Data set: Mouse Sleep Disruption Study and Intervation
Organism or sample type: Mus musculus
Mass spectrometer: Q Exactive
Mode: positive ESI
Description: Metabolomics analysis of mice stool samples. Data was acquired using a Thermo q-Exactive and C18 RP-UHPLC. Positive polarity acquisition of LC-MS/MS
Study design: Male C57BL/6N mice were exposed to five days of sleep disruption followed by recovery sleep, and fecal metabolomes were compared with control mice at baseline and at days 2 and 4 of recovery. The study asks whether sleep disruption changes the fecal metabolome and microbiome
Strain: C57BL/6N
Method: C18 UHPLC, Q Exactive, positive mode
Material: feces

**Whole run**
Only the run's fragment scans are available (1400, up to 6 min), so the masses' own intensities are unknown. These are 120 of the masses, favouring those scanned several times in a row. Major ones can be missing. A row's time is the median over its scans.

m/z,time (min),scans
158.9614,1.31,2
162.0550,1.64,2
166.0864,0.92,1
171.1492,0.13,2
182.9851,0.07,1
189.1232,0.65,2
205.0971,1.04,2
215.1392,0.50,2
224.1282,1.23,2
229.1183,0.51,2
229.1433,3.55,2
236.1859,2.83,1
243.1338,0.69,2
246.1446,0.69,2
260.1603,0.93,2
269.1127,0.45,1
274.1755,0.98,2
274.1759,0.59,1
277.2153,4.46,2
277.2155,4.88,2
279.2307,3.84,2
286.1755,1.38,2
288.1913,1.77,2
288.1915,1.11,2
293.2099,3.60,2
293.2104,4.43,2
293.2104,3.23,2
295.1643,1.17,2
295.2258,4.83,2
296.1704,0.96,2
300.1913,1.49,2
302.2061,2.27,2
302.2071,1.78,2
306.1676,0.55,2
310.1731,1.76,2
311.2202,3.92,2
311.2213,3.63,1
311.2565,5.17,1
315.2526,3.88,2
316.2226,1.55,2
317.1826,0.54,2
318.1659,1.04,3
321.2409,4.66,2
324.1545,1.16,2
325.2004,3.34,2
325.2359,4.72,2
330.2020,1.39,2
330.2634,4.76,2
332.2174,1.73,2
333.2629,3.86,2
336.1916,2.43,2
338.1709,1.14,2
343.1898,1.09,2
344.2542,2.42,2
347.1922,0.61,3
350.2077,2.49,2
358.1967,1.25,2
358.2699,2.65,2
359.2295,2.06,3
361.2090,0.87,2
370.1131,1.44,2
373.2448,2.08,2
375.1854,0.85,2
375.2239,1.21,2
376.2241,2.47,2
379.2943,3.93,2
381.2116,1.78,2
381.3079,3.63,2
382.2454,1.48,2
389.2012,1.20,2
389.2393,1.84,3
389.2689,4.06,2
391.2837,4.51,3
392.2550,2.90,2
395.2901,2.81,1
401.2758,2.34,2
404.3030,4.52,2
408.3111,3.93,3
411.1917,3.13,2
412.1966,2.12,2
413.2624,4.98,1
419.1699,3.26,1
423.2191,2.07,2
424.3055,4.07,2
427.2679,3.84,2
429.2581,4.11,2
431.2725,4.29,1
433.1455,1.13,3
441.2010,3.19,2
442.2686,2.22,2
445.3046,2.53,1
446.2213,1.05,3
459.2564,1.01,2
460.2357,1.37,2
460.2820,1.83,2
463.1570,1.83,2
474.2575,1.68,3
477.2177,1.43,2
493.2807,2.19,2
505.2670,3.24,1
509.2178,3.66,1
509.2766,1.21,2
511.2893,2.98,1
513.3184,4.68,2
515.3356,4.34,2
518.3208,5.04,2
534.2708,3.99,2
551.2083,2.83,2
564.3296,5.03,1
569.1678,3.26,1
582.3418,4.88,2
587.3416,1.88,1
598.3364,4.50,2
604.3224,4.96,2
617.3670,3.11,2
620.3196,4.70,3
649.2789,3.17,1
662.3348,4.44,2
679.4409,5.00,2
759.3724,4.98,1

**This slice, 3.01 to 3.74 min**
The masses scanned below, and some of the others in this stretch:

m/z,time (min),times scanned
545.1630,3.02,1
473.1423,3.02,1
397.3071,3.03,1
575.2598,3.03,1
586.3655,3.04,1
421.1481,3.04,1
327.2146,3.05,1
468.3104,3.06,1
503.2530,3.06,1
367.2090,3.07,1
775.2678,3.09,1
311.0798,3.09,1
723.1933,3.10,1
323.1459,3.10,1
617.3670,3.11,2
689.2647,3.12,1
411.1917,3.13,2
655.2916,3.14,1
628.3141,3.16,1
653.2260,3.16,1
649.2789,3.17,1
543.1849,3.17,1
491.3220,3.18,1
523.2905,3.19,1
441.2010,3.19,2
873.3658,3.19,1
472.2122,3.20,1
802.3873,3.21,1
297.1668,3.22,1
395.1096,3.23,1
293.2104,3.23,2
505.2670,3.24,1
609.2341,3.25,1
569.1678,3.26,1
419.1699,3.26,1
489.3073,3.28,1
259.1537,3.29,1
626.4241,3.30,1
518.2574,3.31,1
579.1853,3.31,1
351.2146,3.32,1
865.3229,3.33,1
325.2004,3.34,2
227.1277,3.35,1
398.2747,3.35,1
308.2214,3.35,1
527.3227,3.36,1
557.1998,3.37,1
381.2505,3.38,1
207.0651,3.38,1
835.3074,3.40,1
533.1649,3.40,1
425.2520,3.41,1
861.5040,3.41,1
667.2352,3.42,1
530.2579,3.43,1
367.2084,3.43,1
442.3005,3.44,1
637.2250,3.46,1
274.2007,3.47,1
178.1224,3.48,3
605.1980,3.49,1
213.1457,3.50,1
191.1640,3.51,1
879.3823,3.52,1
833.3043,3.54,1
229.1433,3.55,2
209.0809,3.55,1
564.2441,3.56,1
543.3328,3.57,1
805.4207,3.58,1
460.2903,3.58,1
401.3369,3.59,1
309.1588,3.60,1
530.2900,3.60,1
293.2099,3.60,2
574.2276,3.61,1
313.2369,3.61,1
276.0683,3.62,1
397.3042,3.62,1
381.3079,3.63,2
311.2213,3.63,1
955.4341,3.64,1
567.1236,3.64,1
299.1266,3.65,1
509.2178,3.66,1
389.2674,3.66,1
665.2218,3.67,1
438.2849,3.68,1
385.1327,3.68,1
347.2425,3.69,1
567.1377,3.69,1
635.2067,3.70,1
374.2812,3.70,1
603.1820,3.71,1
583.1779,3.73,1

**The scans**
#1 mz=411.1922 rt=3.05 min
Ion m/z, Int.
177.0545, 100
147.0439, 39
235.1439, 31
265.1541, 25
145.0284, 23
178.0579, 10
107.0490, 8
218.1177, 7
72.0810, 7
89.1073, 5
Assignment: Likely COc1cc(C=CC(=O)NCCCCNC(=O)C=Cc2ccc(O)cc2)ccc1O (C23H26N2O5, [M+H]+). Class: Cinnamic acids and derivatives.
Peaks:
72.0810 C4H10N+
89.1073 C4H13N2+
107.0490 C7H7O+
145.0284 C9H5O2+
147.0439 C9H7O2+ coumaroyl acylium
177.0545 C10H9O3+ feruloyl acylium
218.1177 C13H16NO2+ (piece *CCCCNC(=O)C=Cc1ccc(O)cc1)
235.1439 C13H19N2O2+ (piece *NCCCCNC(=O)C=Cc1ccc(O)cc1)
265.1541 C14H21N2O3+ (C9H6O2 lost)
Structure candidates for C23H26N2O5 [M+H]+, most likely first:
0.71 COc1cc(C=CC(=O)NCCCCNC(=O)C=Cc2ccc(O)cc2)ccc1O
0.04 Coumaroyl feruloylputrescine, COc1cc(C=CC(=O)N(CCCCN)C(=O)C=Cc2ccc(O)cc2)ccc1O
0.25 not listed

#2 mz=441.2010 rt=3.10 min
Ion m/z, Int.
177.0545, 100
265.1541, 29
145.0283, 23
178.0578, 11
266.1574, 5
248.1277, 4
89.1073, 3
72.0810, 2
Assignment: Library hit: Diferuloyl putrescine; C24H28N2O6; [M+H]+; COc1cc(C=CC(=O)NCCCCNC(=O)C=Cc2ccc(O)c(OC)c2)ccc1O.
Peaks:
145.0283 C9H5O2+
177.0545 C10H9O3+ feruloyl acylium
248.1277 C14H18NO3+ (piece *CCCCNC(=O)C=Cc1ccc(O)c(OC)c1)
265.1541 C14H21N2O3+ (piece *NCCCCNC(=O)C=Cc1ccc(O)c(OC)c1)

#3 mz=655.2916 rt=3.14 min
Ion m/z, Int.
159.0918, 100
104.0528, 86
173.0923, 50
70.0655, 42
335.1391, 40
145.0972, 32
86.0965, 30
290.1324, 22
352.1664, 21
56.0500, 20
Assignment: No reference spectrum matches. No formula scored well. Fragments with one fitting formula: 86.0965 C5H12N+, 70.0655 C4H8N+, 56.0500 C3H6N+.

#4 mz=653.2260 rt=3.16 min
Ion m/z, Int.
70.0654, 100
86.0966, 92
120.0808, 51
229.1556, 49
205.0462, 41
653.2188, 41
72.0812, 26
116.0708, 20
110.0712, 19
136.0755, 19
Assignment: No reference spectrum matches. No formula scored well. Fragments with one fitting formula: 120.0808 C8H10N+, 116.0708 C5H10NO2+, 86.0966 C5H12N+, 72.0812 C4H10N+, 70.0654 C4H8N+.

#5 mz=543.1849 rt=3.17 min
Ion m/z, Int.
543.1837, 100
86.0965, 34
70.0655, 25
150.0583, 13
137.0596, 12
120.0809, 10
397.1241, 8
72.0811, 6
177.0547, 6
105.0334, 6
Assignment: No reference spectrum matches. No formula scored well. Fragments with one fitting formula: 120.0809 C8H10N+, 86.0965 C5H12N+, 72.0811 C4H10N+, 70.0655 C4H8N+.

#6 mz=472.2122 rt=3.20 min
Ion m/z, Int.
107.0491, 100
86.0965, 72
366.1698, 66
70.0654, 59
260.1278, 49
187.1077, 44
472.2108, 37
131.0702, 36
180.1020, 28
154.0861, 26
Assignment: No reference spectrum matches. No formula scored well. Fragments with one fitting formula: 86.0965 C5H12N+, 70.0654 C4H8N+.

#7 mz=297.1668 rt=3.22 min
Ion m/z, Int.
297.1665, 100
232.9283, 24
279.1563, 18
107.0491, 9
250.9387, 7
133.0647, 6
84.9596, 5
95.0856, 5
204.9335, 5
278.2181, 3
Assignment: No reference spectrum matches. No formula scored well. Neutral losses: H2O to 279.1563. Fragments with one fitting formula: 95.0856 C7H11+.

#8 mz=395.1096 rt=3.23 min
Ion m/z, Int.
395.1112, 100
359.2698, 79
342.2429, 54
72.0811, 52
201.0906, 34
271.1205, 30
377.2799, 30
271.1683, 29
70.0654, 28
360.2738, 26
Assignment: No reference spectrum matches. No formula scored well. Fragments with one fitting formula: 72.0811 C4H10N+, 70.0654 C4H8N+.

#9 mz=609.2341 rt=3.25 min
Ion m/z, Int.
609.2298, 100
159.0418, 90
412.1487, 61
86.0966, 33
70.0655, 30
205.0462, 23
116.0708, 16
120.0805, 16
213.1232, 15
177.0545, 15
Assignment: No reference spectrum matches. No formula scored well. Fragments with one fitting formula: 120.0805 C8H10N+, 116.0708 C5H10NO2+, 86.0966 C5H12N+, 70.0655 C4H8N+.

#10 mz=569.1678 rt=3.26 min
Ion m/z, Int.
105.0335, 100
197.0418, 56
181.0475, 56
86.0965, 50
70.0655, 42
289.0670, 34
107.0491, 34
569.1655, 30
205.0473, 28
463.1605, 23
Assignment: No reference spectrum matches. No formula scored well. Fragments with one fitting formula: 86.0965 C5H12N+, 70.0655 C4H8N+.

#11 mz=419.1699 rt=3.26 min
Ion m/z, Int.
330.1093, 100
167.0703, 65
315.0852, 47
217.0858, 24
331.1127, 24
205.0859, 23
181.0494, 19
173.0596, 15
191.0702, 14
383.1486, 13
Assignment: Tentatively syringaresinol, COc1cc(C2OCC3C(c4cc(OC)c(O)c(OC)c4)OCC23)cc(OC)c1O (C22H26O8, [M+H]+).
Peaks:
167.0703 C9H11O3+
173.0596 C11H9O2+
181.0494 C9H9O4+
191.0702 C11H11O3+
205.0859 C12H13O3+
217.0858 C13H13O3+
315.0852 C17H15O6+ (C5H12O2 lost)
330.1093 C18H18O6+•
383.1486 C22H23O6+ (2 H2O lost)
Structure candidates for C22H26O8 [M+H]+, most likely first:
0.65 syringaresinol, COc1cc(C2OCC3C(c4cc(OC)c(O)c(OC)c4)OCC23)cc(OC)c1O
0.35 not listed

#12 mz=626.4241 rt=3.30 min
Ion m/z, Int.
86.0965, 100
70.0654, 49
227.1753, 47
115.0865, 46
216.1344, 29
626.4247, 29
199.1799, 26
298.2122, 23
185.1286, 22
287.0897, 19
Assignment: C30H56N7O7+; most likely C30H55N7O7 as [M+H]+. No structure assigned.
Peaks:
70.0654 C4H8N+
86.0965 C5H12N+
115.0865 C5H11N2O+
185.1286 C9H17N2O2+
199.1799 C11H23N2O+
216.1344 C9H18N3O3+
227.1753 C12H23N2O2+
298.2122 C15H28N3O3+
626.4247 C30H56N7O7+ (precursor)

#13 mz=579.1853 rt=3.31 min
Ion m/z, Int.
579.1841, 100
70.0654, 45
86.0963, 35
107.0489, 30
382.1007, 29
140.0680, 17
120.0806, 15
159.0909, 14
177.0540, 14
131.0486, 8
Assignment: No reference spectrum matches. No formula scored well. Fragments with one fitting formula: 120.0806 C8H10N+, 86.0963 C5H12N+, 70.0654 C4H8N+.

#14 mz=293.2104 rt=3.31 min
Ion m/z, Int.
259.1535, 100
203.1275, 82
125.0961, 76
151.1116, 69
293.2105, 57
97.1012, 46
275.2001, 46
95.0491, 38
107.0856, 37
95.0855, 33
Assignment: Ion formula C18H29O3+; adduct and structure open.
Peaks:
95.0491 C6H7O+ (C12H22O2 lost)
95.0855 C7H11+ (C11H18O3 lost)
97.1012 C7H13+ (C11H16O3 lost)
107.0856 C8H11+ (C10H18O3 lost)
125.0961 C8H13O+ (C10H16O2 lost)
151.1116 C10H15O+ (C8H14O2 lost)
275.2001 C18H27O2+ (H2O lost)
293.2105 C18H29O3+ (precursor)

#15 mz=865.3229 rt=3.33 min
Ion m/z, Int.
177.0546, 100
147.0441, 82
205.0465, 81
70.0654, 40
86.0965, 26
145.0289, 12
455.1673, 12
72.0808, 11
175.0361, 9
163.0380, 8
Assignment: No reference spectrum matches. No formula scored well. Fragments with one fitting formula: 86.0965 C5H12N+, 72.0808 C4H10N+, 70.0654 C4H8N+.

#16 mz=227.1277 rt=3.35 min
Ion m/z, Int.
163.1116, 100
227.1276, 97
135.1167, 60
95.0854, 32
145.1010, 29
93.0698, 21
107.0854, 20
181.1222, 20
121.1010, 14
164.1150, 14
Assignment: Ion formula C12H19O4+; adduct and structure open.
Peaks:
93.0698 C7H9+ (C5H10O4 lost)
95.0854 C7H11+ (C5H8O4 lost)
107.0854 C8H11+ (C4H8O4 lost)
121.1010 C9H13+ (C3H6O4 lost)
135.1167 C10H15+ (C2H4O4 lost)
145.1010 C11H13+
163.1116 C11H15O+ (CH2O2 + H2O lost)
181.1222 C11H17O2+ (CH2O2 lost)
227.1276 C12H19O4+ (precursor)

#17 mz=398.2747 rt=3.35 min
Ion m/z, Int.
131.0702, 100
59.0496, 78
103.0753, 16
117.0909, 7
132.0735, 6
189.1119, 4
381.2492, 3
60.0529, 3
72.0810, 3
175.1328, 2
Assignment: C18H40NO8+; most likely C18H36O8 as [M+NH4]+. No structure assigned.
Peaks:
59.0496 C3H7O+
103.0753 C5H11O2+
117.0909 C6H13O2+
131.0702 C6H11O3+
189.1119 C9H17O4+
Structure candidates for C18H36O8 [M+NH4]+, most likely first:
0.20 CC(O)COC(C)COC(C)COC(C)COC(C)COC(C)C(=O)O (in silico)
0.03 CC(O)COC(C)COC(C)COC(C)C(=O)OC(C)COC(C)CO
0.77 not listed

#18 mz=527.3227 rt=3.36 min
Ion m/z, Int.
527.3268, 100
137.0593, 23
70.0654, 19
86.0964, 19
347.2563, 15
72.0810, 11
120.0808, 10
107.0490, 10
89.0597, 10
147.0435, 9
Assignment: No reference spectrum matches. No formula scored well. Fragments with one fitting formula: 120.0808 C8H10N+, 89.0597 C4H9O2+, 86.0964 C5H12N+, 72.0810 C4H10N+, 70.0654 C4H8N+.

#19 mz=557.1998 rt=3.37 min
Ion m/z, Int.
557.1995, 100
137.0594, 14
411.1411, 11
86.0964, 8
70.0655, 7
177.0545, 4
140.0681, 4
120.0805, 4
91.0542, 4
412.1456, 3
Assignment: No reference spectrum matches. No formula scored well. Neutral losses: C6H10O4 to 411.1411. Fragments with one fitting formula: 120.0805 C8H10N+, 91.0542 C7H7+, 86.0964 C5H12N+, 70.0655 C4H8N+.

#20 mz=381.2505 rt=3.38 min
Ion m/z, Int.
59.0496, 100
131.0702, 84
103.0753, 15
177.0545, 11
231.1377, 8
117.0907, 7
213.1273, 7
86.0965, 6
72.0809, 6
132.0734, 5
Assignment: Appears at about the same time as scan 17, and the two masses fit one molecule, C18H36O8, as [M+NH4]+ there and [M+H]+ here. The ion is then C18H37O8+.
Peaks:
59.0496 C3H7O+
103.0753 C5H11O2+
117.0907 C6H13O2+
131.0702 C6H11O3+
177.0545 C10H9O3+
Structure candidates for C18H36O8 [M+H]+, most likely first:
0.18 CC(O)COC(C)COC(C)COC(C)COC(C)COC(C)C(=O)O (in silico)
0.05 CC(O)COC(C)COC(C)COC(C)C(=O)OC(C)COC(C)CO
0.03 CC(O)COC(C)COC(C)COC(C)COC(C)COCCC(=O)O
0.74 not listed

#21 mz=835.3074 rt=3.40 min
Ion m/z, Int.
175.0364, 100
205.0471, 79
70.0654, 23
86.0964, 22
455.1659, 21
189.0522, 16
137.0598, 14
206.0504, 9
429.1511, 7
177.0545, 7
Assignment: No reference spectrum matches. No formula scored well. Fragments with one fitting formula: 86.0964 C5H12N+, 70.0654 C4H8N+.

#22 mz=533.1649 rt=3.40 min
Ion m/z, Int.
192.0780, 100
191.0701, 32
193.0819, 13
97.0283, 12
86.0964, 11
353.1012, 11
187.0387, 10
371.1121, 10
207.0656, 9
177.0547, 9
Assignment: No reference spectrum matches. No formula scored well. Neutral losses: C6H12O6 to 353.1012. Fragments with one fitting formula: 86.0964 C5H12N+.

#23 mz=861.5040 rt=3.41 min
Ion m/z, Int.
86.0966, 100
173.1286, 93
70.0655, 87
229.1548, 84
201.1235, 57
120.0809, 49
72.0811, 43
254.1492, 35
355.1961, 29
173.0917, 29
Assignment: C42H69N8O11+; most likely C42H68N8O11 as [M+H]+. No structure assigned.
Peaks:
70.0655 C4H8N+
72.0811 C4H10N+
86.0966 C5H12N+
120.0809 C8H10N+
173.0917 C7H13N2O3+
173.1286 C8H17N2O2+
201.1235 C9H17N2O3+
229.1548 C11H21N2O3+
254.1492 C12H20N3O3+

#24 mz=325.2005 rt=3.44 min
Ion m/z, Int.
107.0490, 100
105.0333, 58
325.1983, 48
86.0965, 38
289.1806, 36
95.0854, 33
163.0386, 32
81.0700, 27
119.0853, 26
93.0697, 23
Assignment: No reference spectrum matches. No formula scored well. Neutral losses: 2 H2O to 289.1806. Fragments with one fitting formula: 119.0853 C9H11+, 95.0854 C7H11+, 93.0697 C7H9+, 86.0965 C5H12N+, 81.0700 C6H9+.

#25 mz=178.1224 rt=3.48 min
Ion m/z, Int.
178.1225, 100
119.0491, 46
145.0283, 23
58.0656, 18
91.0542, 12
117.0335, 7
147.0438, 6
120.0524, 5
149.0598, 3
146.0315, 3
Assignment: C11H16NO+; most likely C11H16NO as [M]+. No structure assigned. This scan alone may not settle the call.
Peaks:
58.0656 C3H8N+ (C8H8O lost)
91.0542 C7H7+ (C4H9NO lost)
119.0491 C8H7O+ (C3H9N lost)
178.1225 C11H16NO+ (precursor)
Structure candidates for C11H16NO [M]+, most likely first:
0.23 (3-formylphenyl)methyl-trimethylazanium, C[N+](C)(C)Cc1cccc(C=O)c1
0.13 trimethyl(phenacyl)azanium, C[N+](C)(C)CC(=O)c1ccccc1
0.08 (2-formylphenyl)methyl-trimethylazanium, C[N+](C)(C)Cc1ccccc1C=O
0.03 (4-formylphenyl)methyl-trimethylazanium, C[N+](C)(C)Cc1ccc(C=O)cc1
0.53 not listed

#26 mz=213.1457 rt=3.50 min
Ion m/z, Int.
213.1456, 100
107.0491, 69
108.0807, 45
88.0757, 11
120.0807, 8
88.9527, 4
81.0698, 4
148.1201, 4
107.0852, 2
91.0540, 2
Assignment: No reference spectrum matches. No formula scored well.

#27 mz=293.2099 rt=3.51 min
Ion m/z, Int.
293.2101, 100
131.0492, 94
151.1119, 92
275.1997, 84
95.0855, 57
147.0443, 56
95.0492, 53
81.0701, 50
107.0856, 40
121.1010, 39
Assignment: Ion formula C18H29O3+; adduct and structure open. Class: Fatty Acyls.
Peaks:
81.0701 C6H9+
95.0492 C6H7O+ (C12H22O2 lost)
95.0855 C7H11+ (C11H18O3 lost)
107.0856 C8H11+ (C10H18O3 lost)
121.1010 C9H13+ (C9H16O3 lost)
131.0492 C9H7O+
147.0443 C9H7O2+
151.1119 C10H15O+ (C8H14O2 lost)
275.1997 C18H27O2+ (H2O lost)
293.2101 C18H29O3+ (precursor)

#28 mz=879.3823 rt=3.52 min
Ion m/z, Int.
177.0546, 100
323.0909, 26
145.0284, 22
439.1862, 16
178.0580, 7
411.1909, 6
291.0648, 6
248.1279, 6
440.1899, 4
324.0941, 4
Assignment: Ion formula probably C48H55N4O12+. This scan alone may not settle the call.
Peaks:
145.0284 C9H5O2+
177.0546 C10H9O3+
248.1279 C14H18NO3+
411.1909 C23H27N2O5+
439.1862 C24H27N2O6+

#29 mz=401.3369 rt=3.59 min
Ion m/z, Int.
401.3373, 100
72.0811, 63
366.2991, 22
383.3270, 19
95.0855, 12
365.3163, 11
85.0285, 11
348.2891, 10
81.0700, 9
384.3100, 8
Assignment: C22H45N2O4+; most likely C22H44N2O4 as [M+H]+. No structure assigned.
Peaks:
72.0811 C4H10N+
81.0700 C6H9+
85.0285 C4H5O2+
95.0855 C7H11+
348.2891 C22H38NO2+ (2 H2O + NH3 lost)
365.3163 C22H41N2O2+ (2 H2O lost)
366.2991 C22H40NO3+ (H2O + NH3 lost)
383.3270 C22H43N2O3+ (H2O lost)
384.3100 C22H42NO4+ (NH3 lost)
401.3373 C22H45N2O4+ (precursor)

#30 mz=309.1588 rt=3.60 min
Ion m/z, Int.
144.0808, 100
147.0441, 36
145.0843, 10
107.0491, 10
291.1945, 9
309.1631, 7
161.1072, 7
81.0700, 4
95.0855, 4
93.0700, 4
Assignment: C19H21N2O2+; most likely C19H20N2O2 as [M+H]+. No structure assigned.
Peaks:
81.0700 C6H9+
107.0491 C7H7O+
144.0808 C10H10N+ (C9H11NO2 lost)
147.0441 C9H7O2+ (C10H14N2 lost)
161.1072 C10H13N2+ (C9H8O2 lost)
309.1631 C19H21N2O2+ (precursor)

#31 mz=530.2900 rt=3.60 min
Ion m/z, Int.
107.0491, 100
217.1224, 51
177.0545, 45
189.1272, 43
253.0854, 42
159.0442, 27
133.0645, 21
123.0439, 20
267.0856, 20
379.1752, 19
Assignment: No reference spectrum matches. Candidate ion formulas, none certain: C33H40NO5+, score 0.33.

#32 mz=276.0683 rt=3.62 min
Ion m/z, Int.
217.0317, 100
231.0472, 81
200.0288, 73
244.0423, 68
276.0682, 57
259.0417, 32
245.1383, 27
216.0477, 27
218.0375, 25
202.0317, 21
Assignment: Ion formula C14H14NO3S+; adduct and structure open.
Peaks:
200.0288 C12H8OS+•
216.0477 C12H10NOS+ (C2H4O2 lost)
217.0317 C12H9O2S+ (C2H5NO lost)
231.0472 C13H11O2S+ (CH3NO lost)
244.0423 C13H10NO2S+ (CH4O lost)
259.0417 C14H11O3S+ (NH3 lost)
276.0682 C14H14NO3S+ (precursor)

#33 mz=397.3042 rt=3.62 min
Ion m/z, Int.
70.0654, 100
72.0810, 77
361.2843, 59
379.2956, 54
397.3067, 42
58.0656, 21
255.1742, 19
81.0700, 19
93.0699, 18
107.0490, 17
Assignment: C22H41N2O4+; most likely C22H40N2O4 as [M+H]+. No structure assigned.
Peaks:
58.0656 C3H8N+
70.0654 C4H8N+
72.0810 C4H10N+
81.0700 C6H9+
93.0699 C7H9+
107.0490 C7H7O+
361.2843 C22H37N2O2+ (2 H2O lost)
379.2956 C22H39N2O3+ (H2O lost)
397.3067 C22H41N2O4+ (precursor)

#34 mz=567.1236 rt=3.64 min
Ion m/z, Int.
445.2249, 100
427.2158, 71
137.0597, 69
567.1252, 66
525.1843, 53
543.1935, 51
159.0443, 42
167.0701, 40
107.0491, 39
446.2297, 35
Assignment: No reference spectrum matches. No formula scored well.

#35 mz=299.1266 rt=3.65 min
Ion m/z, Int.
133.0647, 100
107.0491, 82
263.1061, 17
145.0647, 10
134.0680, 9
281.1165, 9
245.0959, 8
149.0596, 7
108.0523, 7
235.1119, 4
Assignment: Level 2: Enterolactone | C18H18O4 | [M+H]+ | O=C1OCC(Cc2cccc(O)c2)C1Cc1cccc(O)c1.
Peaks:
107.0491 C7H7O+ (piece *Cc1cccc(O)c1)
133.0647 C9H9O+ (C9H10O3 lost)
145.0647 C10H9O+ (C8H10O3 lost)
149.0596 C9H9O2+ (C9H10O2 lost)
235.1119 C17H15O+ (CH2O2 + H2O lost)
245.0959 C18H13O+ (3 H2O lost)
263.1061 C18H15O2+ (2 H2O lost)
281.1165 C18H17O3+ (H2O lost)

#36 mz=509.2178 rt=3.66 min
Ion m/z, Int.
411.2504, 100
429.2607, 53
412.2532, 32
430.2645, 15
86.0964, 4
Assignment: C24H38NaO8S+; most likely C24H38O8S as [M+Na]+. No structure assigned.
Peaks:
411.2504 C24H36NaO4+ (H2O4S lost)
429.2607 C24H38NaO5+ (SO3 lost)
Structure candidates for C24H38O8S [M+Na]+, most likely first:
0.13 CC(CCC(=O)O)C1CCC2C3C(O)CC4CC(OS(=O)(=O)O)CCC4(C)C3CC(=O)C12C (in silico)
0.13 CC(CCC(=O)O)C1CCC2C3C(OS(=O)(=O)O)CC4CC(=O)CCC4(C)C3CC(O)C12C
0.03 CC(CCC(=O)O)C1CCC2C3C(=O)CC4CC(O)CCC4(C)C3CC(OS(=O)(=O)O)C12C (in silico)
0.71 not listed

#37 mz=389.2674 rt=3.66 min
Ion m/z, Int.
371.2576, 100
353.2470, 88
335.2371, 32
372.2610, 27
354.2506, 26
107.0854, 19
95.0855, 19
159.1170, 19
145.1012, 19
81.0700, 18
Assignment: Ion formula C24H37O4+; adduct and structure open.
Peaks:
81.0700 C6H9+
95.0855 C7H11+
107.0854 C8H11+
145.1012 C11H13+
159.1170 C12H15+
335.2371 C24H31O+ (3 H2O lost)
353.2470 C24H33O2+ (2 H2O lost)
371.2576 C24H35O3+ (H2O lost)

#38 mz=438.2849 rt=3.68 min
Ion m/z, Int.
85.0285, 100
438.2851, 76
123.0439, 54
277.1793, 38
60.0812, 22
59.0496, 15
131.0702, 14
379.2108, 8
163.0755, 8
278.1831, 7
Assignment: CAR 17:4;O2, C24H39NO6, [M+H]+; acylcarnitine by its class-specific fragments.
Peaks:
59.0496 C3H7O+
60.0812 C3H10N+
85.0285 C4H5O2+
123.0439 C7H7O2+
131.0702 C6H11O3+
163.0755 C10H11O2+
277.1793 C17H25O3+ (C7H15NO3 lost)
379.2108 C21H31O6+ (C3H9N lost)
438.2851 C24H40NO6+ (precursor)

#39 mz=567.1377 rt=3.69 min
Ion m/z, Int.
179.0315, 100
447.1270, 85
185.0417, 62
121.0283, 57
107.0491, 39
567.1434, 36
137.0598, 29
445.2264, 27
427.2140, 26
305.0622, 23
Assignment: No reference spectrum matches. Candidate ion formulas, none certain: C23H27N4O11S+, score 0.12.

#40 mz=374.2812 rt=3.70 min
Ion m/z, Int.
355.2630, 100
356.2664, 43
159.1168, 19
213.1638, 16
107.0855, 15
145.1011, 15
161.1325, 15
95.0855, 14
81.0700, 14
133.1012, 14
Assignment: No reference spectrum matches. No formula scored well. Fragments with one fitting formula: 161.1325 C12H17+, 159.1168 C12H15+, 145.1011 C11H13+, 133.1012 C10H13+, 107.0855 C8H11+, 95.0855 C7H11+, 81.0700 C6H9+.

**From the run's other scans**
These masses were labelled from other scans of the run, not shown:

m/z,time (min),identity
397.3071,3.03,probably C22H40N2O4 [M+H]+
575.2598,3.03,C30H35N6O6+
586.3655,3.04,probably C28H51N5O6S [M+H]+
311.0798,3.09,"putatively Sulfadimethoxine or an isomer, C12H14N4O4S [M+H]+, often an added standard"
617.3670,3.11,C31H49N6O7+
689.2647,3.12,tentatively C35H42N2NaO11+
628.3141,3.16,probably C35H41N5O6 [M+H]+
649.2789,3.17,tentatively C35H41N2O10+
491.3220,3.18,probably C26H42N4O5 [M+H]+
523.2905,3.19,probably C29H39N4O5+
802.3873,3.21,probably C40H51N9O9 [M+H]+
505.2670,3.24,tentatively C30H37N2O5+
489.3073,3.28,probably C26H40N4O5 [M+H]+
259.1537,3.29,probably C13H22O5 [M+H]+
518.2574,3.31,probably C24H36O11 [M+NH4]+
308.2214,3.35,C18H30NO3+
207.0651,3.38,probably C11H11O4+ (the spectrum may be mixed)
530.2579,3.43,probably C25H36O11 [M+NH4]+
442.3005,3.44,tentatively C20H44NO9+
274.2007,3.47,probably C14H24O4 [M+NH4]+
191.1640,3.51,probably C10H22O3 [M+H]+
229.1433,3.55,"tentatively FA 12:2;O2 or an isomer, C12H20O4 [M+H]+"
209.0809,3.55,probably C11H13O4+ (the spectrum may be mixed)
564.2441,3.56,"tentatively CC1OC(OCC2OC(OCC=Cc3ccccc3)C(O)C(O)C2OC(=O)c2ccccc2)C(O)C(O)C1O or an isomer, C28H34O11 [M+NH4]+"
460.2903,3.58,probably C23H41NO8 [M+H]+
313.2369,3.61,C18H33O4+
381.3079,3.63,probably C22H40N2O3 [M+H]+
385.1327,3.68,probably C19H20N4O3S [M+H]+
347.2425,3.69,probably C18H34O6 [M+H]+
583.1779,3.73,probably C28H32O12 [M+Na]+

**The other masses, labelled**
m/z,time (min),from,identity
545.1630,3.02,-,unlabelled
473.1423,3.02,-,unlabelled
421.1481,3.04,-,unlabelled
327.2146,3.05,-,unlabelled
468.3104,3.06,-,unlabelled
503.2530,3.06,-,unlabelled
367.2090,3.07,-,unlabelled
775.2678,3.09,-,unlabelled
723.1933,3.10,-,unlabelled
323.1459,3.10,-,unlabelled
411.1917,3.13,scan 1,"likely COc1cc(C=CC(=O)NCCCCNC(=O)C=Cc2ccc(O)cc2)ccc1O, C23H26N2O5 [M+H]+"
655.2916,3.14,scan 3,unlabelled
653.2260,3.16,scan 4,unlabelled
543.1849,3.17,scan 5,unlabelled
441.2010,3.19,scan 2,"putatively Diferuloyl putrescine, C24H28N2O6 [M+H]+"
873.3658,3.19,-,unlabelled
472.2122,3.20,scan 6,unlabelled
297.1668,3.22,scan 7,unlabelled
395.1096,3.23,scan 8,unlabelled
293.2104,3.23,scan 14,C18H29O3+
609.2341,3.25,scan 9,unlabelled
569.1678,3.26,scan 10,unlabelled
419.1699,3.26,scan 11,"tentatively syringaresinol, C22H26O8 [M+H]+"
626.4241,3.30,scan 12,probably C30H55N7O7 [M+H]+
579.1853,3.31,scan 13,unlabelled
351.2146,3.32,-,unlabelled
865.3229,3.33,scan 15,unlabelled
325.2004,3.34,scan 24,unlabelled
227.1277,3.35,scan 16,C12H19O4+
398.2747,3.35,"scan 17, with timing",probably [M+NH4]+ of the molecule that gives 381.2505 (C18H36O8)
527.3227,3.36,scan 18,unlabelled
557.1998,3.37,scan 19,unlabelled
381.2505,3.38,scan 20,probably C18H36O8 [M+H]+
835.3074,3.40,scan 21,unlabelled
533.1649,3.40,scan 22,unlabelled
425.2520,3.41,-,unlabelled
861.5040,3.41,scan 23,probably C42H68N8O11 [M+H]+
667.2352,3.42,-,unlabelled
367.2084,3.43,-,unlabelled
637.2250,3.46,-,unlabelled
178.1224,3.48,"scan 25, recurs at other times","probably C11H16NO [M]+ (perhaps background, or a peak's tail)"
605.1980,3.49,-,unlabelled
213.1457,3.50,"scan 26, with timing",probably [M+Na]+ of the molecule that gives 191.1640 (C10H22O3)
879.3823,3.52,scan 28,tentatively C48H55N4O12+
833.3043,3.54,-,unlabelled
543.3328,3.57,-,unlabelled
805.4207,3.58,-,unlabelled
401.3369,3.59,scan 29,probably C22H44N2O4 [M+H]+
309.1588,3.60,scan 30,probably C19H20N2O2 [M+H]+
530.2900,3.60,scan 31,unlabelled
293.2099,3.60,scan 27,C18H29O3+
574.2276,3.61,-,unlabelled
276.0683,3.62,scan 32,C14H14NO3S+
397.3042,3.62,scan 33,probably C22H40N2O4 [M+H]+
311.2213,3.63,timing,probably [M+H-2H2O]+ of the molecule that gives 347.2425 (C18H34O6)
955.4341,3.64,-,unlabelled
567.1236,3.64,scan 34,unlabelled
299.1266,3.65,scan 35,"putatively Enterolactone, C18H18O4 [M+H]+"
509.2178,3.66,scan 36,probably C24H38O8S [M+Na]+
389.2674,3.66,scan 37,C24H37O4+
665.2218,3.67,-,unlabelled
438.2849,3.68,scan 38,"CAR 17:4;O2, C24H39NO6 [M+H]+"
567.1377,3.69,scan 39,unlabelled
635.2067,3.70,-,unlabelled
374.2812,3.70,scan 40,unlabelled
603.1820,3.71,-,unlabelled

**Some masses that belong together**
- At 3.38 min, 2 masses probably come from one molecule, C18H36O8: 381.2505 [M+H]+ and 398.2747 [M+NH4]+.
- At 3.51 min, 2 masses probably come from one molecule, C10H22O3: 191.1640 [M+H]+ and 213.1457 [M+Na]+.
- At 3.69 min, 2 masses probably come from one molecule, C18H34O6: 347.2425 [M+H]+ and 311.2213 [M+H-2H2O]+.